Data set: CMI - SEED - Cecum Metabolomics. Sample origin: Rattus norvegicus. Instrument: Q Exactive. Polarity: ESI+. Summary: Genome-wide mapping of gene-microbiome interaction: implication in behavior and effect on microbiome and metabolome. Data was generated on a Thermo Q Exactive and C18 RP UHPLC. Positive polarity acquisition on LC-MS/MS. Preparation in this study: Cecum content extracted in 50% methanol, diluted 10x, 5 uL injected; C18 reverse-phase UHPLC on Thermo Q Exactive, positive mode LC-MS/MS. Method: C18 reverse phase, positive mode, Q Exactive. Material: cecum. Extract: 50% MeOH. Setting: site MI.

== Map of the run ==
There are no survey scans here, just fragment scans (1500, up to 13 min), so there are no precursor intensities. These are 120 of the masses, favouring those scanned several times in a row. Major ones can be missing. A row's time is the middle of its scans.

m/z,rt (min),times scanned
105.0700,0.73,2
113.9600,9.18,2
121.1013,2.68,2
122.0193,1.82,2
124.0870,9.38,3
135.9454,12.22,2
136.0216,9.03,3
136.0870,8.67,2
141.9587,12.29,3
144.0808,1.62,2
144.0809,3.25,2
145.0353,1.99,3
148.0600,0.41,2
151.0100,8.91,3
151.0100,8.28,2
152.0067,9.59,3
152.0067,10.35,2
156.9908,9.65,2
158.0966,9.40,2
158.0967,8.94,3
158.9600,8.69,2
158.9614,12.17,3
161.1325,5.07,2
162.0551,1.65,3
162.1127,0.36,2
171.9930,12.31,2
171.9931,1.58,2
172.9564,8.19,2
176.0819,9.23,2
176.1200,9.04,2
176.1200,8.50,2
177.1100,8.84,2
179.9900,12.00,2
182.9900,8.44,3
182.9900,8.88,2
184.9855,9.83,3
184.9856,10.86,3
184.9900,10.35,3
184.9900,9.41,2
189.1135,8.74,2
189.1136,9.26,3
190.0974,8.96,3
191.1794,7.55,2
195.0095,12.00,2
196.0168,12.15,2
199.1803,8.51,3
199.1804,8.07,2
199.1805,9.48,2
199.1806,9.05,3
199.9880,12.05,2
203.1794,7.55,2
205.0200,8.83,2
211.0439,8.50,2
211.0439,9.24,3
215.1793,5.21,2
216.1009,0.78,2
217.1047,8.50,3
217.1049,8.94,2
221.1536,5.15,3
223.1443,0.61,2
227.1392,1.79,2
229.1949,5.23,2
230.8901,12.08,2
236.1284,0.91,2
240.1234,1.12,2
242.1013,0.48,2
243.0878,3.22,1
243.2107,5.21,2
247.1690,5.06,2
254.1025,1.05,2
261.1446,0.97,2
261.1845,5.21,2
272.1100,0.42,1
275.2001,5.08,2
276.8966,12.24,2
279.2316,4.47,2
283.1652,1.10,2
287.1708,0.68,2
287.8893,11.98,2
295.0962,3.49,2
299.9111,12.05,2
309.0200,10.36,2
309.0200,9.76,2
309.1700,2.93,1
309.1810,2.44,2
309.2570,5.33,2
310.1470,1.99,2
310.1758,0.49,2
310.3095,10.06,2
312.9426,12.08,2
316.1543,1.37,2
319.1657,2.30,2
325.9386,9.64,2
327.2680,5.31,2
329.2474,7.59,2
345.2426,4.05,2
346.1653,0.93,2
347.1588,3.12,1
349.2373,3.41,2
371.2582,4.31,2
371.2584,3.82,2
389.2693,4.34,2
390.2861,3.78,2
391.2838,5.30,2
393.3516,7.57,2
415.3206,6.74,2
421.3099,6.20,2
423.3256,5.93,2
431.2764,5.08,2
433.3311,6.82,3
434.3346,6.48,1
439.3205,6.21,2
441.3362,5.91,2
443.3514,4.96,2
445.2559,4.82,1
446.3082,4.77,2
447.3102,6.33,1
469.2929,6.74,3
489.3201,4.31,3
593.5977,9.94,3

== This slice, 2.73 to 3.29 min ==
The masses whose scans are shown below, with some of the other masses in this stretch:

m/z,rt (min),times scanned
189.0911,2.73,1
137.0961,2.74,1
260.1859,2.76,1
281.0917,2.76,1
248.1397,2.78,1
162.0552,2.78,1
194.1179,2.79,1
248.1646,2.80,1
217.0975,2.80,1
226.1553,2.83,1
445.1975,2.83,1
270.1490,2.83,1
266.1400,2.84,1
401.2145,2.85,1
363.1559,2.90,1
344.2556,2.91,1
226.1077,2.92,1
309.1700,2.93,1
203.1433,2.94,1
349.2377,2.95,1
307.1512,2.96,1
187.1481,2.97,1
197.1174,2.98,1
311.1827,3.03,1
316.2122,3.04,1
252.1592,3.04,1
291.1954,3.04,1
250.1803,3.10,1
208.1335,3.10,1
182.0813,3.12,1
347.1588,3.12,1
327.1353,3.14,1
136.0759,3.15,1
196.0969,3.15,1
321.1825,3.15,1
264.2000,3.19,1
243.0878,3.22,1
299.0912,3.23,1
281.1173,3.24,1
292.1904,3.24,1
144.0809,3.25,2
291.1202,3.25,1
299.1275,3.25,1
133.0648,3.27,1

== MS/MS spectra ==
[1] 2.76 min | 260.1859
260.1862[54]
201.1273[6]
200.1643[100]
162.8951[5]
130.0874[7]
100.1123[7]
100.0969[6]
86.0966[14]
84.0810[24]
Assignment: Composition C13H26NO4+; not identified further.
Peak formulas, by exact mass:
  84.0810: C5H10N+
  86.0966: C5H12N+
  100.1123: C6H14N+
  200.1643: C11H22NO2+
  260.1862: precursor

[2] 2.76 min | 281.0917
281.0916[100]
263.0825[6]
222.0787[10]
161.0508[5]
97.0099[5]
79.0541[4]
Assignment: Tentative composition C16H13N2O3+. This scan alone may not settle the call.
Peak formulas, by exact mass:
  79.0541: C6H7+
  222.0787: C14H10N2O+•
  263.0825: C16H11N2O2+
  281.0916: precursor

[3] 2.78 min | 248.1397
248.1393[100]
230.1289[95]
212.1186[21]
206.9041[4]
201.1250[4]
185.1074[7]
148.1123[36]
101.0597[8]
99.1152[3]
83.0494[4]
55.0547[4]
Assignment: Tentative composition C13H18N3O2+. This scan alone may not settle the call.
Peak formulas, by exact mass:
  55.0547: C4H7+
  83.0494: C5H7O+
  101.0597: C5H9O2+
  148.1123: C10H14N+
  185.1074: C12H13N2+
  212.1186: C13H14N3+
  230.1289: C13H16N3O+
  248.1393: precursor

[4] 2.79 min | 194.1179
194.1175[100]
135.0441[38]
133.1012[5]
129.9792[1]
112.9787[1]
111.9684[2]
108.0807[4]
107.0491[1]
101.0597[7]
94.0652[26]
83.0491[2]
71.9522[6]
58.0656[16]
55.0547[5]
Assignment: Composition C11H16NO2+; not identified further.
Peak formulas, by exact mass:
  55.0547: C4H7+
  58.0656: C3H8N+
  83.0491: C5H7O+
  94.0652: C6H8N+
  101.0597: C5H9O2+
  108.0807: C7H10N+
  133.1012: C10H13+
  135.0441: C8H7O2+
  194.1175: precursor
Structure candidates for C11H16NO2 [M]+, most likely first:
  (4-carboxyphenyl)methyl-trimethylazanium, C[N+](C)(C)Cc1ccc(C(=O)O)cc1 18%
  (3-carboxyphenyl)methyl-trimethylazanium, C[N+](C)(C)Cc1cccc(C(=O)O)c1 4%
  something else 78%

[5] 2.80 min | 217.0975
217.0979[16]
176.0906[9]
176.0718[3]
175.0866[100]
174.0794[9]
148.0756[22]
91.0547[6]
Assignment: Tentative formulas, best first: C12H13N2O2+ 0.90. If right, neutral C12H12N2O2, [M+H]+. Assuming C12H13N2O2+: assigned product ions: 175.0866 C10H11N2O+, 148.0756 C9H10NO+, 91.0547 C7H7+. Neutral losses: C2H2O to 175.0866.

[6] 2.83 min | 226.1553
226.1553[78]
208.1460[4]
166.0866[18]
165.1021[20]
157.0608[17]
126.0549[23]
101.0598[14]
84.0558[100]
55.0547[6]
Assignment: Tentative formulas, best first: C11H20N3O2+ 0.84. If right, neutral C11H19N3O2, [M+H]+. Assuming C11H20N3O2+: assigned product ions: 166.0866 C9H12NO2+, 165.1021 C9H13N2O+, 126.0549 C6H8NO2+, 101.0598 C5H9O2+, 84.0558 C3H6N3+, 55.0547 C4H7+.

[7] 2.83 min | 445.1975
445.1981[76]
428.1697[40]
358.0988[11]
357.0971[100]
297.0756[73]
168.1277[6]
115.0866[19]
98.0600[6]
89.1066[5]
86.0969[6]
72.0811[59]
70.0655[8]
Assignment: Tentative formulas, best first: C23H29N2O7+ 0.55; C24H33N2O2S2+ 0.31; C18H34N2NaO7S+ 0.11. Assuming C23H29N2O7+: fragment formulas: 428.1697 C23H26NO7+, 357.0971 C19H17O7+, 297.0756 C17H13O5+, 115.0866 C5H11N2O+, 98.0600 C5H8NO+, 89.1066 C4H13N2+, 86.0969 C5H12N+, 72.0811 C4H10N+, 70.0655 C4H8N+.

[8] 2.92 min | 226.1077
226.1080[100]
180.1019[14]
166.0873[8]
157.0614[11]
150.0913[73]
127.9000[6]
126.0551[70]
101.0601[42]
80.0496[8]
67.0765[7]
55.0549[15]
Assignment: Tentative composition C11H16NO4+.
Peak formulas, by exact mass:
  55.0549: C4H7+
  80.0496: C5H6N+
  101.0601: C5H9O2+
  126.0551: C6H8NO2+
  150.0913: C9H12NO+
  180.1019: C10H14NO2+
  226.1080: precursor

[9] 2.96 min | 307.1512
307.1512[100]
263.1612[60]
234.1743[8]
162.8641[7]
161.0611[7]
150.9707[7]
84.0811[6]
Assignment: Neutral losses: CO2 to 263.1612. By mass alone: 84.0811 C5H10N+.

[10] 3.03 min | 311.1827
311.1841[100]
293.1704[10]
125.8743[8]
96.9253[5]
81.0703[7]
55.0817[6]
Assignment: Tentative composition C15H28NaO5+. This scan alone may not settle the call.

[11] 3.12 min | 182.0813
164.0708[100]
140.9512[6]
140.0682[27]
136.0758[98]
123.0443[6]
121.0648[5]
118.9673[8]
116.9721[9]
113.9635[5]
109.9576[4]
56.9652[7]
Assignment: C9H12NO3+; most likely C9H11NO3 as [M+H]+. No structure assigned.
Peak formulas, by exact mass:
  121.0648: C8H9O+
  123.0443: C7H7O2+
  136.0758: C8H10NO+
  164.0708: C9H10NO2+
Structure candidates for C9H11NO3 [M+H]+, most likely first:
  Tyrosine, NC(Cc1ccc(O)cc1)C(=O)O 13%
  something else 87%

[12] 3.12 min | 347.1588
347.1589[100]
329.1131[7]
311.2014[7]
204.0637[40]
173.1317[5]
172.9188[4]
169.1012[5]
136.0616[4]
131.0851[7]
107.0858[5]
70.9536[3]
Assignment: By mass alone: 169.1012 C13H13+, 136.0616 C5H6N5+, 131.0851 C10H11+, 107.0858 C8H11+.

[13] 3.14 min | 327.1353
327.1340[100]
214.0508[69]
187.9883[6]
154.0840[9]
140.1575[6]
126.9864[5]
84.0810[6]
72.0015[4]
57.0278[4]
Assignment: Tentative composition C13H24N2NaO4S+.
Peak formulas, by exact mass:
  84.0810: C5H10N+
  154.0840: C6H13NNaO2+
  214.0508: C7H13NNaO3S+
  327.1340: precursor
Structure candidates for C13H24N2O4S [M+Na]+, most likely first:
  N-acetyl-methionyl-leucine, CSCCC(NC(C)=O)C(=O)NC(CC(C)C)C(=O)O 17%
  N-acetyl-methionyl-isoleucine, CCC(C)C(NC(=O)C(CCSC)NC(C)=O)C(=O)O 4%
  something else 79%

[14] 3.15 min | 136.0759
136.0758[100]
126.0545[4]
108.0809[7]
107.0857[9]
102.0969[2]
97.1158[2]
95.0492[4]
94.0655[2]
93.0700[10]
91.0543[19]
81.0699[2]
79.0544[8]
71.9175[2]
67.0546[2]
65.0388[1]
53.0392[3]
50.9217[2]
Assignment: Composition C8H10NO+; not identified further.
Peak formulas, by exact mass:
  53.0392: C4H5+
  65.0388: C5H5+
  67.0546: C5H7+
  79.0544: C6H7+
  81.0699: C6H9+
  91.0543: C7H7+
  93.0700: C7H9+
  94.0655: C6H8N+
  95.0492: C6H7O+
  108.0809: C7H10N+
  136.0758: precursor

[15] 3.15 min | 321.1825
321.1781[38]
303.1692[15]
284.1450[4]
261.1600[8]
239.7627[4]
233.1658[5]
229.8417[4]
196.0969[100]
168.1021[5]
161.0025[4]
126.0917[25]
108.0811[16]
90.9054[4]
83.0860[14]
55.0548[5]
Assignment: Tentative composition C17H25N2O4+.
Peak formulas, by exact mass:
  55.0548: C4H7+
  83.0860: C6H11+
  108.0811: C7H10N+
  126.0917: C7H12NO+
  168.1021: C9H14NO2+
  196.0969: C10H14NO3+
  233.1658: C14H21N2O+
  261.1600: C15H21N2O2+
  303.1692: C17H23N2O3+
  321.1781: precursor

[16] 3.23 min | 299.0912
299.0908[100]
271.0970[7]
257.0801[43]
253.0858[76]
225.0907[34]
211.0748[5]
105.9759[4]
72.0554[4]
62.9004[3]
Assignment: Composition C17H15O5+; not identified further.
Peak formulas, by exact mass:
  211.0748: C14H11O2+
  225.0907: C15H13O2+
  253.0858: C16H13O3+
  257.0801: C15H13O4+
  271.0970: C16H15O4+
  299.0908: precursor

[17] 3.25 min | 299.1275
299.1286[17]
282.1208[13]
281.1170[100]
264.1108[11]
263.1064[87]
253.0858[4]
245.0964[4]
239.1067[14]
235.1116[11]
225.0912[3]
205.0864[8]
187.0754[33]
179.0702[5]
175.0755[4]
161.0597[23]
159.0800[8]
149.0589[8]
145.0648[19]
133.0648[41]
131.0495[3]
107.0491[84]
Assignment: [M+H]+ of Enterolactone (C18H18O4); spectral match. O=C1OCC(Cc2cccc(O)c2)C1Cc1cccc(O)c1. (Furanoid lignans).
Peak formulas, by exact mass:
  107.0491: C7H7O+ (*Cc1cccc(O)c1)
  133.0648: C9H9O+
  145.0648: C10H9O+
  149.0589: C9H9O2+
  159.0800: C11H11O+
  161.0597: C10H9O2+
  179.0702: C10H11O3+
  187.0754: C12H11O2+
  205.0864: C12H13O3+
  235.1116: C17H15O+
  239.1067: C16H15O2+
  263.1064: C18H15O2+
  281.1170: C18H17O3+
  299.1286: precursor

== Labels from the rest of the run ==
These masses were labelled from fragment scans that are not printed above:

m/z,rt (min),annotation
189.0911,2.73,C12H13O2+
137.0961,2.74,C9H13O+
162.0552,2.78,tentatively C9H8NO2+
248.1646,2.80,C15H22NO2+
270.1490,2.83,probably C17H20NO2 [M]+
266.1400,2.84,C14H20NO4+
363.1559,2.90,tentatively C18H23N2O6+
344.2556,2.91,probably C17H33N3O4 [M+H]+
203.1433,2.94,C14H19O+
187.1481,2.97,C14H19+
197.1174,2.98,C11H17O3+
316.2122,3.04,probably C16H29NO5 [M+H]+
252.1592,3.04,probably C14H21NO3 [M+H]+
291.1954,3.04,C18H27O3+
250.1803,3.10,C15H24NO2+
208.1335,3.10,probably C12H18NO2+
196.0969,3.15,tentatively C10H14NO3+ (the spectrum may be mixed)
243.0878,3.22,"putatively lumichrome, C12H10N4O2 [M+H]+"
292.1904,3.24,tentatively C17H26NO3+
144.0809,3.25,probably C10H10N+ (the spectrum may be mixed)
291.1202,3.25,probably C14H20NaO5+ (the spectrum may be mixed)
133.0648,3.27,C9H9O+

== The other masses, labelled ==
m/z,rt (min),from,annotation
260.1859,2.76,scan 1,C13H26NO4+
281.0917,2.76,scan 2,tentatively C16H13N2O3+
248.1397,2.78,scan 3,tentatively C13H18N3O2+
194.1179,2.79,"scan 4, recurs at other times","C11H16NO2+ (perhaps background, or a peak's tail)"
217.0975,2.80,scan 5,no label
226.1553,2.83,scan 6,no label
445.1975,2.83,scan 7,no label
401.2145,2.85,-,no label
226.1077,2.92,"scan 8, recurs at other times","tentatively C11H16NO4+ (perhaps background, or a peak's tail)"
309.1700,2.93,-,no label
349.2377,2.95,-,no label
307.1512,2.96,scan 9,no label
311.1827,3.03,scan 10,tentatively C15H28NaO5+
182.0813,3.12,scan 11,probably C9H11NO3 [M+H]+
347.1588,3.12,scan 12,no label
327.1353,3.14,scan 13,tentatively C13H24N2NaO4S+
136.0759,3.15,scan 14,C8H10NO+
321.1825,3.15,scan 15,tentatively C17H25N2O4+
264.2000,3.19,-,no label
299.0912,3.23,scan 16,C17H15O5+
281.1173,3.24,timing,probably [M+H-H2O]+ of the molecule that gives 299.1275 (putatively Enterolactone)
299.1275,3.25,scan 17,"putatively Enterolactone, C18H18O4 [M+H]+"

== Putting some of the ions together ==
- At 3.25 min, 2 masses probably come from one molecule, putatively Enterolactone (C18H18O4): 299.1275 [M+H]+ and 281.1173 [M+H-H2O]+.